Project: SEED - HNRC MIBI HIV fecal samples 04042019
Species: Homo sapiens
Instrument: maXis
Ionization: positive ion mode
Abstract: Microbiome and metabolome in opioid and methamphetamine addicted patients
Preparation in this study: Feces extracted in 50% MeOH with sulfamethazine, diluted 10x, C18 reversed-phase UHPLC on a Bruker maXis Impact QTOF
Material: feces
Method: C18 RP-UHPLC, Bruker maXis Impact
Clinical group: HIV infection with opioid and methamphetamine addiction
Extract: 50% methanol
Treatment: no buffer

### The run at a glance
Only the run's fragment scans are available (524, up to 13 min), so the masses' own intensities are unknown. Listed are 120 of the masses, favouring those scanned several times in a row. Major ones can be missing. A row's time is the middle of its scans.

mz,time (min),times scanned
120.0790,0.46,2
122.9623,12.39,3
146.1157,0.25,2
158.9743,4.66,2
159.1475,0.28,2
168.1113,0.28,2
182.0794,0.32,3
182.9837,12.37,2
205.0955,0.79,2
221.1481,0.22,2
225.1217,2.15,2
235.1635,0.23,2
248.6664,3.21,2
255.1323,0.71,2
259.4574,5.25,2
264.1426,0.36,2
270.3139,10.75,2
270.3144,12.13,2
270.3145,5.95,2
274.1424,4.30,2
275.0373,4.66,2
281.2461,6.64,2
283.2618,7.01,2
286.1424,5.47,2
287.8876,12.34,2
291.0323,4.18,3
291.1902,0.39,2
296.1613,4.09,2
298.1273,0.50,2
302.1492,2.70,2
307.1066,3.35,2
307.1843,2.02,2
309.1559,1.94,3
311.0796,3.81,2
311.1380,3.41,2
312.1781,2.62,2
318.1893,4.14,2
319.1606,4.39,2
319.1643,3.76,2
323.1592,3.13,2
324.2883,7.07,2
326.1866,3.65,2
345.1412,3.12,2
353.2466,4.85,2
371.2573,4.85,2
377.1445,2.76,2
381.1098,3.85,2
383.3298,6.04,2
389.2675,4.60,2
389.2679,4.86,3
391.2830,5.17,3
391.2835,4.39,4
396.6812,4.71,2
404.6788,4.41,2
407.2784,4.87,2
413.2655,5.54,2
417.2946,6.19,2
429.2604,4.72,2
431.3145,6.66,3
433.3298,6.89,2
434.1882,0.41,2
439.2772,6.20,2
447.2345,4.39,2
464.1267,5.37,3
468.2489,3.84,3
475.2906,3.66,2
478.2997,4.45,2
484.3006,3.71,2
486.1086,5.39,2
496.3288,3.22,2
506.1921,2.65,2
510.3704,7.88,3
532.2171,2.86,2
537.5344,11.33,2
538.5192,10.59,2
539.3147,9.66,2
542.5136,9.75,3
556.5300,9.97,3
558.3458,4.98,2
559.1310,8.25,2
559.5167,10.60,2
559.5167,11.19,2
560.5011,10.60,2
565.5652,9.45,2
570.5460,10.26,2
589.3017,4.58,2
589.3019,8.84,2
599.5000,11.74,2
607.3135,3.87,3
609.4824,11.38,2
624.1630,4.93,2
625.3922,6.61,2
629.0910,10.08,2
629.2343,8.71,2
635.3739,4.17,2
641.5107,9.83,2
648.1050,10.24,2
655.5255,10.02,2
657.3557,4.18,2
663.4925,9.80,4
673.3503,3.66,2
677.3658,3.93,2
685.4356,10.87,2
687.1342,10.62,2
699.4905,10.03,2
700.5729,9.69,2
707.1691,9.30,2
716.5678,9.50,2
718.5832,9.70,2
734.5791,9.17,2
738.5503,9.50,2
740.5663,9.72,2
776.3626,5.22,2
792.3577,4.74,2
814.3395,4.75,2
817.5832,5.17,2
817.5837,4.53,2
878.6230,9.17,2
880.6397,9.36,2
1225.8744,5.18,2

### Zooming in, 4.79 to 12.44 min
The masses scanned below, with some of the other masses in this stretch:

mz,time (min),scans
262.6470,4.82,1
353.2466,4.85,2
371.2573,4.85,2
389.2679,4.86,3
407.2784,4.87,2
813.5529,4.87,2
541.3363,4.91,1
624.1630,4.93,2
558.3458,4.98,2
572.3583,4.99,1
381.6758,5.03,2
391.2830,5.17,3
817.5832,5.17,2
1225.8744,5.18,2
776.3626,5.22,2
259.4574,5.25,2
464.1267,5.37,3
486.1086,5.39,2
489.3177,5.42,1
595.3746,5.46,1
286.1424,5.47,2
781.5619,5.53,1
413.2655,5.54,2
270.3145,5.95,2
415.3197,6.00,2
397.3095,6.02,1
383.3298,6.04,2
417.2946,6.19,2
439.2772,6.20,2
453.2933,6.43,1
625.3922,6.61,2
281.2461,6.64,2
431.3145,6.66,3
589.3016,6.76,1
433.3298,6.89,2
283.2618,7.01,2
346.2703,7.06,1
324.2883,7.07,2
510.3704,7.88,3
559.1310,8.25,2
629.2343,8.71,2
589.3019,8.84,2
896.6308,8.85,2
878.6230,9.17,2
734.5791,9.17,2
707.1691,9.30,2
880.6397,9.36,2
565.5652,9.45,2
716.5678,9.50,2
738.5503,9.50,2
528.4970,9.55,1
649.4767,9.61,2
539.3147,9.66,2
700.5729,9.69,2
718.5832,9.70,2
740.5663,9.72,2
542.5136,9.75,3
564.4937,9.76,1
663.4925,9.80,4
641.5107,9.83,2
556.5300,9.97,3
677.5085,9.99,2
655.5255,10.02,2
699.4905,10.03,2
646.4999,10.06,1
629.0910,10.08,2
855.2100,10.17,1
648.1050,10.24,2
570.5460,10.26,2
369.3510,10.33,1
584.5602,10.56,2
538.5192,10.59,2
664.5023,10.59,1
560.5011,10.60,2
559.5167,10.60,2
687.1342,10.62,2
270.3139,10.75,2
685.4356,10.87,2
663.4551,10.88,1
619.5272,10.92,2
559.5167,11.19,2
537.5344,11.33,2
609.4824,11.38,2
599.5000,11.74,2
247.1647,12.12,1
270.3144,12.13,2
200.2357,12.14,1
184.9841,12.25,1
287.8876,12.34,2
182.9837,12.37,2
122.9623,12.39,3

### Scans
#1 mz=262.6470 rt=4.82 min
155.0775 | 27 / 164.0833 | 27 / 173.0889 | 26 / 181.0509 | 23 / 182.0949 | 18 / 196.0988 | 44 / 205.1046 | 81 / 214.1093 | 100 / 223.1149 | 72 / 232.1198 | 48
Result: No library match. No confident formula.

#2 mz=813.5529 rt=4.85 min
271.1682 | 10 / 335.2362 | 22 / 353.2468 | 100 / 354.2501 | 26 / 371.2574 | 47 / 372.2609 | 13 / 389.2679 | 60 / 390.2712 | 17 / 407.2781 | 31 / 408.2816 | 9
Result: Ion formula C48H77O10+; adduct and structure open. Class: Steroids and steroid derivatives.
Assigned peaks: 271.1682 = C18H23O2+; 335.2362 = C24H31O+; 353.2468 = C24H33O2+; 371.2574 = C24H35O3+; 389.2679 = C24H37O4+; 407.2781 = C24H39O5+

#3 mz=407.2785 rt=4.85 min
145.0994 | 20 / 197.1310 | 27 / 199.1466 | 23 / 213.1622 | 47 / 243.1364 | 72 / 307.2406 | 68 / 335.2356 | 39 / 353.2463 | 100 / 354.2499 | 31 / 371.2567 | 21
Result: Putatively 3-alpha-7-beta-12-keto (C24H38O5, [M+H]+): OC(=O)CCC(C)C1CCC2C3C(O)CC4CC(O)CCC4(C)C3CC(=O)C12C.
Assigned peaks: 145.0994 = C11H13+; 197.1310 = C15H17+; 199.1466 = C15H19+; 213.1622 = C16H21+; 307.2406 = C23H31+; 335.2356 = C24H31O+; 353.2463 = C24H33O2+ loss of 3 H2O; 371.2567 = C24H35O3+ loss of 2 H2O

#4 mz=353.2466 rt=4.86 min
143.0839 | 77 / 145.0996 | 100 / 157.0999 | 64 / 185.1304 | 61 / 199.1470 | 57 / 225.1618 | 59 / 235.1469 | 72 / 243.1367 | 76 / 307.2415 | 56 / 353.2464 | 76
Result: Ion formula C24H33O2+; adduct and structure open. Class: Steroids and steroid derivatives. May be an in-source fragment.
Assigned peaks: 143.0839 = C11H11+; 145.0996 = C11H13+; 157.0999 = C12H13+; 185.1304 = C14H17+; 199.1470 = C15H19+; 225.1618 = C17H21+; 235.1469 = C18H19+; 243.1367 = C16H19O2+; 307.2415 = C23H31+ loss of CH2O2; 353.2464 = C24H33O2+ precursor

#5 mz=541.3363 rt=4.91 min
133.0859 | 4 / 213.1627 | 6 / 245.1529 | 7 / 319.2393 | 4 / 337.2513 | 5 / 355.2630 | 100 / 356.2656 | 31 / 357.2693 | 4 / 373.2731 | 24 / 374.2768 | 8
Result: Ion C29H49O9+, likely [M+H]+ of C29H48O9; structure open. Much of the strong signal is not assigned to this ion.

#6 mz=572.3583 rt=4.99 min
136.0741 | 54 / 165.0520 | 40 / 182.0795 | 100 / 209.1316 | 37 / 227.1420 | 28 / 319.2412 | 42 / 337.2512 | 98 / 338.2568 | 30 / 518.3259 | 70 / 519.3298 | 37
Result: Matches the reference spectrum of Tyr-CA. Formula C33H49NO7, ion [M+H]+, structure CC(CCC(=O)NC(Cc1ccc(O)cc1)C(=O)O)C1CCC2C3C(O)CC4CC(O)CCC4(C)C3CC(O)C12C.
Assigned peaks: 136.0741 = C8H10NO+ tyrosine immonium; 165.0520 = C9H9O3+ from *C(Cc1ccc(O)cc1)C(=O)O; 182.0795 = C9H12NO3+ from *NC(Cc1ccc(O)cc1)C(=O)O; 209.1316 = C16H17+; 227.1420 = C16H19O+; 319.2412 = C24H31+; 337.2512 = C24H33O+

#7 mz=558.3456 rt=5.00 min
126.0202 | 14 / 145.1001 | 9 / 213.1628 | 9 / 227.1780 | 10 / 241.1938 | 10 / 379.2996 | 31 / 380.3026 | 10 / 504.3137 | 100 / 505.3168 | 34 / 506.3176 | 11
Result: Ion C29H52NO7S+, likely [M+H]+ of C29H51NO7S; structure open.

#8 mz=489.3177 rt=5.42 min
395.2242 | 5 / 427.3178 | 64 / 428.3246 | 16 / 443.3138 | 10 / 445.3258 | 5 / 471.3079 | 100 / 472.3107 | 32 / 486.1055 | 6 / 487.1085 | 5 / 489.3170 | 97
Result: Ion formula probably C27H46NaO6+. This ion alone may not settle the call.

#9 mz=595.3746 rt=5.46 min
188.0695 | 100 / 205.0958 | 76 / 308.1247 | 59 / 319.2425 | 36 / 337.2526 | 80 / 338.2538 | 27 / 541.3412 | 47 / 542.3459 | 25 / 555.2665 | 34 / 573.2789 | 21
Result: [M+H]+ of C35H50N2O6; best candidate, uncertain: Trp-CA, CC(CCC(=O)NC(Cc1c[nH]c2ccccc12)C(=O)O)C1CCC2C3C(O)CC4CC(O)CCC4(C)C3CC(O)C12C.
Assigned peaks: 188.0695 = C11H10NO2+; 205.0958 = C11H13N2O2+; 308.1247 = C19H18NO3+; 319.2425 = C17H35O5+; 541.3412 = C35H45N2O3+ loss of 3 H2O
Structure candidates for C35H50N2O6 [M+H]+, most likely first: Trp-CA, CC(CCC(=O)NC(Cc1c[nH]c2ccccc12)C(=O)O)C1CCC2C3C(O)CC4CC(O)CCC4(C)C3CC(O)C12C 67%; other 33%

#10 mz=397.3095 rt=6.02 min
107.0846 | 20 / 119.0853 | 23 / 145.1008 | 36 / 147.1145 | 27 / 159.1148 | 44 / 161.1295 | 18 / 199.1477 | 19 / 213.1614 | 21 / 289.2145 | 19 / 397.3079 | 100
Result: Ion C27H41O2+, likely [M+H-2H2O]+ of C27H44O4; structure open. Class: Steroids and steroid derivatives.
Assigned peaks: 107.0846 = C8H11+; 119.0853 = C9H11+; 145.1008 = C11H13+; 147.1145 = C11H15+; 159.1148 = C12H15+; 199.1477 = C15H19+; 213.1614 = C16H21+; 289.2145 = C19H29O2+; 397.3079 = C27H41O2+ precursor

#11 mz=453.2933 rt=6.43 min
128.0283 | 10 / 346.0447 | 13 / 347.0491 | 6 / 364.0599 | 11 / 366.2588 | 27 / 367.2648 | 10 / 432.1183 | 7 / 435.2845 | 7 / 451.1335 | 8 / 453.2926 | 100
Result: Ion formula C22H42N2NaO6+; adduct and structure open. This scan alone may not settle the call.

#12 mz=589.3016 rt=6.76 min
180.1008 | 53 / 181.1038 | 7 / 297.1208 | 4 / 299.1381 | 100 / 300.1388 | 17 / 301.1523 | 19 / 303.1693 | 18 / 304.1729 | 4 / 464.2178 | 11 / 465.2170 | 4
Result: Tentatively C=CC1=C(C)C(Cc2[nH]c(Cc3[nH]c(C=C4NC(=O)C(C)=C4CC)c(C)c3CCC(=O)O)c(CCC(=O)O)c2C)NC1=O or a related isomer (C33H40N4O6, [M+H]+). Class: Tetrapyrroles and derivatives.
Assigned peaks: 180.1008 = C10H14NO2+; 301.1523 = C17H21N2O3+; 464.2178 = C31H30NO3+

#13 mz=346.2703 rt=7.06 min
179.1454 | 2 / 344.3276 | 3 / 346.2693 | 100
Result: Ion formula C20H37NNaO2+; adduct and structure open. This ion alone may not settle the call.

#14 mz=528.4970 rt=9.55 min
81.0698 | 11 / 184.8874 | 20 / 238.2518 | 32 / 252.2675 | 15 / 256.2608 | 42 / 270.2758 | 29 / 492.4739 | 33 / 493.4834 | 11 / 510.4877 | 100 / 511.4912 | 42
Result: Ion formula C32H66NO4+; adduct and structure open. Class: Sphingolipids.
Assigned peaks: 81.0698 = C6H9+; 238.2518 = C16H32N+; 252.2675 = C17H34N+; 256.2608 = C16H34NO+; 270.2758 = C17H36NO+; 492.4739 = C32H62NO2+ loss of 2 H2O

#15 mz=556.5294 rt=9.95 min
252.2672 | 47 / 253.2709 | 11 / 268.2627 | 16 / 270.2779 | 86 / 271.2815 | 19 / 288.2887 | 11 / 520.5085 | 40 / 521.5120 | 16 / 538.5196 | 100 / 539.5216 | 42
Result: Ion formula C34H70NO4+; adduct and structure open. Class: Sphingolipids.
Assigned peaks: 252.2672 = C17H34N+; 268.2627 = C17H34NO+; 270.2779 = C17H36NO+; 288.2887 = C17H38NO2+

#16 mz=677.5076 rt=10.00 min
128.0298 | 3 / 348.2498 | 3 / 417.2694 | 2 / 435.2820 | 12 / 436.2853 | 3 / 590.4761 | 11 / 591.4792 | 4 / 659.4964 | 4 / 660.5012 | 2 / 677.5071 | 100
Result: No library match. Ranked ion formulas (unconfirmed): C37H70N2NaO7+ 0.49. Precursor loses H2O to 659.4964.

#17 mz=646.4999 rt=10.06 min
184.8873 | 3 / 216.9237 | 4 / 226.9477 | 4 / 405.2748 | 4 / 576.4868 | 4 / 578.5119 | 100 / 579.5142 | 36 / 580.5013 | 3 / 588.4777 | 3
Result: Likely inorganic or metal-containing ion.

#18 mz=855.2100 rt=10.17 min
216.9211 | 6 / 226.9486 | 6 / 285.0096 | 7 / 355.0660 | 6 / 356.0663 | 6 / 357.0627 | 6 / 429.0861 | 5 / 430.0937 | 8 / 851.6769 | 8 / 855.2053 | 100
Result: Likely siloxane background ion. This scan alone may not settle the call.

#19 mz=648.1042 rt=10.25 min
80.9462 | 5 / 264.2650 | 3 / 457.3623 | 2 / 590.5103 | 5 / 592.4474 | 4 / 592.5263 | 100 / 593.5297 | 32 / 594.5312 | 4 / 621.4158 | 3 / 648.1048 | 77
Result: Likely inorganic or metal-containing ion. This scan alone may not settle the call.

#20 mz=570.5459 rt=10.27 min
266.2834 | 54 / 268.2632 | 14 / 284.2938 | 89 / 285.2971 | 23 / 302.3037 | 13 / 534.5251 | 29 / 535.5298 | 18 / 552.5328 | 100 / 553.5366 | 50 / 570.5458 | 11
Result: Tentatively the lipid Cer 35:0;O3 (C35H71NO4, [M+H]+).
Assigned peaks: 266.2834 = C18H36N+; 284.2938 = C18H38NO+; 302.3037 = C18H40NO2+; 552.5328 = C35H70NO3+ loss of H2O; 570.5458 = C35H72NO4+ precursor

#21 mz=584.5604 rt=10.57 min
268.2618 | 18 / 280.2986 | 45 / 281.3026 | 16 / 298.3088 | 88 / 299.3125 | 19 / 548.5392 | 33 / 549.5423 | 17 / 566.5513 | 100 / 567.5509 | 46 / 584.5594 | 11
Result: Ion formula C36H74NO4+; adduct and structure open. Class: Sphingolipids.
Assigned peaks: 268.2618 = C17H34NO+; 280.2986 = C19H38N+; 298.3088 = C19H40NO+; 584.5594 = C36H74NO4+ precursor

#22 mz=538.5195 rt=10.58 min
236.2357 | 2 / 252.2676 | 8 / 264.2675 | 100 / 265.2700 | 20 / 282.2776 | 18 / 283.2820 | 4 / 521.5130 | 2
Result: Fragments are those of a ceramide. Mass fits Cer 18:1;O2/16:0, C34H67NO3, as [M+H]+. Double-bond positions are not determined.
Assigned peaks: 252.2676 = C17H34N+; 264.2675 = C18H34N+; 282.2776 = C18H36NO+

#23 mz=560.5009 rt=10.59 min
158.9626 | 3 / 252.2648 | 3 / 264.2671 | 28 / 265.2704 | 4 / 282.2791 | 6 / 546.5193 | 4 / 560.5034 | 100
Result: Comes out with scan 22, and together they fit one molecule, C34H67NO3, as [M+H]+ there and [M+Na]+ here. Without that clue: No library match. Ranked ion formulas (unconfirmed): C36H66NO3+ 0.34.

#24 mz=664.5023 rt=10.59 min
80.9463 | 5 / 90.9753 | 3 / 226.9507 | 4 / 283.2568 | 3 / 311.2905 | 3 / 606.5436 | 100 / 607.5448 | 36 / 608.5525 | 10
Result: Likely inorganic or metal-containing ion.

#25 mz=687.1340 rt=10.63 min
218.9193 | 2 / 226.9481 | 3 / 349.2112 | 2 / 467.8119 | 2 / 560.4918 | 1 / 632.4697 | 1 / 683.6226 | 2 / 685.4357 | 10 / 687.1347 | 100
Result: Likely inorganic or metal-containing ion. This scan alone may not settle the call.

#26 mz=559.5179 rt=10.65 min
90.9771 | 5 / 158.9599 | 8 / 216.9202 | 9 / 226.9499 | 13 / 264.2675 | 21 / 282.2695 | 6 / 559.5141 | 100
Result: Likely inorganic or metal-containing ion.

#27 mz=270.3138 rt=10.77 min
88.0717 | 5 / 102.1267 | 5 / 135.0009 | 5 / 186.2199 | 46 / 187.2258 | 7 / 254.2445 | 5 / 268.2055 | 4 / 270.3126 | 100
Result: Ion formula C18H40N+; adduct and structure open. Class: Organonitrogen compounds. This scan alone may not settle the call.
Assigned peaks: 102.1267 = C6H16N+; 186.2199 = C12H28N+ loss of C6H12; 270.3126 = C18H40N+ precursor

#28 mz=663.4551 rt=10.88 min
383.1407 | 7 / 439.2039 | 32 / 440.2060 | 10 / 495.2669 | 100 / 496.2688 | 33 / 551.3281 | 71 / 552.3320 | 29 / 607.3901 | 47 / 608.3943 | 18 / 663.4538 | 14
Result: Ion formula C42H64O4P+; adduct and structure open.

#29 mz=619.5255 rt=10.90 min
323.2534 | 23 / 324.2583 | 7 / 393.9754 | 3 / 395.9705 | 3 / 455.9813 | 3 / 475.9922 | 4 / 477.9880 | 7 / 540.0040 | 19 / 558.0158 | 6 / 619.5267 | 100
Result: Ion formula probably C37H72NaO5+. This ion alone may not settle the call.

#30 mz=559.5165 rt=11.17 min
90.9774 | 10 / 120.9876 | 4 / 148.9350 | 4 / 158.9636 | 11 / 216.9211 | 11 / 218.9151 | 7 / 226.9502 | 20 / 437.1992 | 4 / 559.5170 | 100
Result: Likely inorganic or metal-containing ion.

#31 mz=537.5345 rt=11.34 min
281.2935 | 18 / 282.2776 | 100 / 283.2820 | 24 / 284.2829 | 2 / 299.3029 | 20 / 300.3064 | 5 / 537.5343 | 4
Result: Tentatively N-[2-(hexadecanoylamino)ethyl]hexadecanamide, CCCCCCCCCCCCCCCC(=O)NCCNC(=O)CCCCCCCCCCCCCCC or a related isomer (C34H68N2O2, [M+H]+).
Assigned peaks: 281.2935 = C18H37N2+; 282.2776 = C18H36NO+; 299.3029 = C18H39N2O+; 537.5343 = C34H69N2O2+ precursor

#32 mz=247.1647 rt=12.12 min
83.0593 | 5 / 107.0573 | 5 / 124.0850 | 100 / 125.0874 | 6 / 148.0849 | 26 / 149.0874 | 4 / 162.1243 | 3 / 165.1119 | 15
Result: Ion formula probably C12H19N6+.
Assigned peaks: 83.0593 = C4H7N2+; 124.0850 = C6H10N3+; 148.0849 = C8H10N3+ loss of C4H9N3; 165.1119 = C8H13N4+ loss of C4H6N2

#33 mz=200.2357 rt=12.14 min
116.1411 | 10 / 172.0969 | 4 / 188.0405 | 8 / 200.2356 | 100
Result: Ion formula probably C13H30N+.

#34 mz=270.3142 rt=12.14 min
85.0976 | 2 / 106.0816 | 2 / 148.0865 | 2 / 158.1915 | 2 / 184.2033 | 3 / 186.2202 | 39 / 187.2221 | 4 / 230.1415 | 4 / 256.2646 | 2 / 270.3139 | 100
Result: Ion formula C18H40N+; adduct and structure open. Class: Organonitrogen compounds. This scan alone may not settle the call.
Assigned peaks: 184.2033 = C12H26N+ loss of C6H14; 186.2202 = C12H28N+ loss of C6H12; 270.3139 = C18H40N+ precursor

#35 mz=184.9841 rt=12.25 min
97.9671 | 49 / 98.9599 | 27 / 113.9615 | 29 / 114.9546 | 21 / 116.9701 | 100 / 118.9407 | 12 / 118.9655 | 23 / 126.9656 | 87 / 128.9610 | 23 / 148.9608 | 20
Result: Likely inorganic or metal-containing ion.

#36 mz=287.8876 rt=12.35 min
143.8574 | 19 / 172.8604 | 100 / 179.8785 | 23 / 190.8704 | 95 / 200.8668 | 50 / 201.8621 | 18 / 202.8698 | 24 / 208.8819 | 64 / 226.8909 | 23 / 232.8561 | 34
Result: Likely inorganic or metal-containing ion.

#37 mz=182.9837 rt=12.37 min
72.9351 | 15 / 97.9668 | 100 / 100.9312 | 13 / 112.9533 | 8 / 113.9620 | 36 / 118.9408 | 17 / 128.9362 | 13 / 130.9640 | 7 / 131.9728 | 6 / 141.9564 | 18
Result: Likely inorganic or metal-containing ion.

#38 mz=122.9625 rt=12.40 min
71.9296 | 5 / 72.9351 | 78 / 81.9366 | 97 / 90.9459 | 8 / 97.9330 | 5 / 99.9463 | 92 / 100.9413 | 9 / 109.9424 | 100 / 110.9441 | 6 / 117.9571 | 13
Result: Likely inorganic or metal-containing ion.

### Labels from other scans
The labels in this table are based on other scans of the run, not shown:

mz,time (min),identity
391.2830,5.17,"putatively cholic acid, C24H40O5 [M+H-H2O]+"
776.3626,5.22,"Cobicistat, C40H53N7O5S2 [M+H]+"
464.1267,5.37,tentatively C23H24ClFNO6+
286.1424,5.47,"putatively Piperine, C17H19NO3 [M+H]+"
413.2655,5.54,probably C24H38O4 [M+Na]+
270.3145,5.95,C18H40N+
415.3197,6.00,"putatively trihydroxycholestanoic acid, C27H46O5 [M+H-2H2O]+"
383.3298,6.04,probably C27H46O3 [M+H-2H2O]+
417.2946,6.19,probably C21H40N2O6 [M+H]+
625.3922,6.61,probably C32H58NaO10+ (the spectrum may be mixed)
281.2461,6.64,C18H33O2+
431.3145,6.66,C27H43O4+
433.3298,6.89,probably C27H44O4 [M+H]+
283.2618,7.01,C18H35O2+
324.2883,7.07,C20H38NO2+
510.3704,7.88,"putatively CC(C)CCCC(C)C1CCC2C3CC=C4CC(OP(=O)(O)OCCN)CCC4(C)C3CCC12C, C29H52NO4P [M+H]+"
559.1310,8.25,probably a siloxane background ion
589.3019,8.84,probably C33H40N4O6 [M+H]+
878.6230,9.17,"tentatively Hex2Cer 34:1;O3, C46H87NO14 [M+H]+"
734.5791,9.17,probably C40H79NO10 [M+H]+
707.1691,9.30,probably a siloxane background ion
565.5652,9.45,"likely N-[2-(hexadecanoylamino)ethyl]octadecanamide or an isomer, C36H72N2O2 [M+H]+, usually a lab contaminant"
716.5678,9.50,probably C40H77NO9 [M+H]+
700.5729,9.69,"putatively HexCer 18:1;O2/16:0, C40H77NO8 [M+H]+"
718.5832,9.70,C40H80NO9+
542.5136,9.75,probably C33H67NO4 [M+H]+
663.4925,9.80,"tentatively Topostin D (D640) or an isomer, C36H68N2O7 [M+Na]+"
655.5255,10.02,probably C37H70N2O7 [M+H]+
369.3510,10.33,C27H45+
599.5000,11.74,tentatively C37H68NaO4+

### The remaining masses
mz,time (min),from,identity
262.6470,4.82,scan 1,not assigned
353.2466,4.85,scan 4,C24H33O2+
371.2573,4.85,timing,probably [M+H-2H2O]+ of the molecule that gives 407.2784 (putatively 3-alpha-7-beta-12-keto)
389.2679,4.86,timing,probably [M+H-H2O]+ of the molecule that gives 407.2784 (putatively 3-alpha-7-beta-12-keto)
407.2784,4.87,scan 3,"putatively 3-alpha-7-beta-12-keto, C24H38O5 [M+H]+"
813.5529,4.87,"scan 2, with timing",probably [2M+H]+ of the molecule that gives 407.2784 (putatively 3-alpha-7-beta-12-keto)
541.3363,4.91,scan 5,probably C29H48O9 [M+H]+ (the spectrum may be mixed)
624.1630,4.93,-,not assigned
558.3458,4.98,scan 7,probably C29H51NO7S [M+H]+
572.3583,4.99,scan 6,"putatively Tyr-CA, C33H49NO7 [M+H]+"
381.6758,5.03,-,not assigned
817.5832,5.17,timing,probably [2M+H]+ of the molecule that gives 391.2830 (putatively cholic acid)
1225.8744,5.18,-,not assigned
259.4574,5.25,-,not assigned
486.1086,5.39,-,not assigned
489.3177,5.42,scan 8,tentatively C27H46NaO6+
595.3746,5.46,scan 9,"tentatively Trp-CA, C35H50N2O6 [M+H]+"
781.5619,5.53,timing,probably [2M+H]+ of the molecule that gives 413.2655 (C24H38O4)
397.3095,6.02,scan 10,probably C27H44O4 [M+H-2H2O]+
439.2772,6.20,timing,probably [M+Na]+ of the molecule that gives 417.2946 (C21H40N2O6)
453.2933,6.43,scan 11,probably C22H42N2NaO6+
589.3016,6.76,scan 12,"tentatively C=CC1=C(C)C(Cc2[nH]c(Cc3[nH]c(C=C4NC(=O)C(C)=C4CC)c(C)c3CCC(=O)O)c(CCC(=O)O)c2C)NC1=O or an isomer, C33H40N4O6 [M+H]+"
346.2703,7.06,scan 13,probably C20H37NNaO2+
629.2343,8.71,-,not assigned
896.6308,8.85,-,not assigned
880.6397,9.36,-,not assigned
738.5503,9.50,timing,probably [M+Na]+ of the molecule that gives 716.5678 (C40H77NO9)
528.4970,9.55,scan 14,C32H66NO4+
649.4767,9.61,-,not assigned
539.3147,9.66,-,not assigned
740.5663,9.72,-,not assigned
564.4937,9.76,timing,probably [M+Na]+ of the molecule that gives 542.5136 (C33H67NO4)
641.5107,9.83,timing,probably [M+H]+ of the molecule that gives 663.4925 (tentatively Topostin D (D640) or an isomer)
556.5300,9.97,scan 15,C34H70NO4+
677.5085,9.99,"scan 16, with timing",probably [M+Na]+ of the molecule that gives 655.5255 (C37H70N2O7)
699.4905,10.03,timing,probably [M+2Na-H]+ of the molecule that gives 655.5255 (C37H70N2O7)
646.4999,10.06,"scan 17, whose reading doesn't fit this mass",not assigned
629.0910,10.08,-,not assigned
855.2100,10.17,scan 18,probably a siloxane background ion
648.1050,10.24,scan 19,probably an inorganic or metal-containing ion
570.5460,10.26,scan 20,"tentatively Cer 35:0;O3, C35H71NO4 [M+H]+"
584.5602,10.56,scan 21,C36H74NO4+
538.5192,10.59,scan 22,"Cer 18:1;O2/16:0, C34H67NO3 [M+H]+"
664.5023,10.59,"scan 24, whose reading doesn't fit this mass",not assigned
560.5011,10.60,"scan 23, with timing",probably [M+Na]+ of the molecule that gives 538.5192 (Cer 18:1;O2/16:0)
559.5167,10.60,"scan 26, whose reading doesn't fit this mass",not assigned
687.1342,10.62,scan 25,probably an inorganic or metal-containing ion
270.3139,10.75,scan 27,probably C18H40N+
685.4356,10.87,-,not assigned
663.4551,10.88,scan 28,probably C42H64O4P+
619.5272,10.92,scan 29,tentatively C37H72NaO5+
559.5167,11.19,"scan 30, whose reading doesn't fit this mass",not assigned
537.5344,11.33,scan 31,"tentatively N-[2-(hexadecanoylamino)ethyl]hexadecanamide or an isomer, C34H68N2O2 [M+H]+, usually a lab contaminant"
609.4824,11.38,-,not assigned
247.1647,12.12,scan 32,tentatively C12H19N6+
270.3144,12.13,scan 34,probably C18H40N+
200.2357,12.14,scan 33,tentatively C13H30N+
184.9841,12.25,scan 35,probably an inorganic or metal-containing ion
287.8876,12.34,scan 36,probably an inorganic or metal-containing ion
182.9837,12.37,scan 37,probably an inorganic or metal-containing ion
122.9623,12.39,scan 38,probably an inorganic or metal-containing ion

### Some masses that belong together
- At 4.87 min, 4 masses probably come from one molecule, putatively 3-alpha-7-beta-12-keto (C24H38O5): 407.2784 [M+H]+, 389.2679 [M+H-H2O]+, 371.2573 [M+H-2H2O]+ and 813.5529 [2M+H]+.
- At 5.17 min, 2 masses probably come from one molecule, putatively cholic acid (C24H40O5): 391.2830 [M+H-H2O]+ and 817.5832 [2M+H]+.
- At 5.54 min, 2 masses probably come from one molecule, C24H38O4: 413.2655 [M+Na]+ and 781.5619 [2M+H]+.
- At 6.19 min, 2 masses probably come from one molecule, C21H40N2O6: 417.2946 [M+H]+ and 439.2772 [M+Na]+.
- At 9.50 min, 2 masses probably come from one molecule, C40H77NO9: 716.5678 [M+H]+ and 738.5503 [M+Na]+.
- At 9.75 min, 2 masses probably come from one molecule, C33H67NO4: 542.5136 [M+H]+ and 564.4937 [M+Na]+.
- At 9.80 min, 2 masses probably come from one molecule, tentatively Topostin D (D640) or an isomer (C36H68N2O7): 663.4925 [M+Na]+ and 641.5107 [M+H]+.
- At 10.02 min, 3 masses probably come from one molecule, C37H70N2O7: 655.5255 [M+H]+, 677.5085 [M+Na]+ and 699.4905 [M+2Na-H]+.
- At 10.59 min, 2 masses probably come from one molecule, Cer 18:1;O2/16:0 (C34H67NO3): 538.5192 [M+H]+ and 560.5011 [M+Na]+.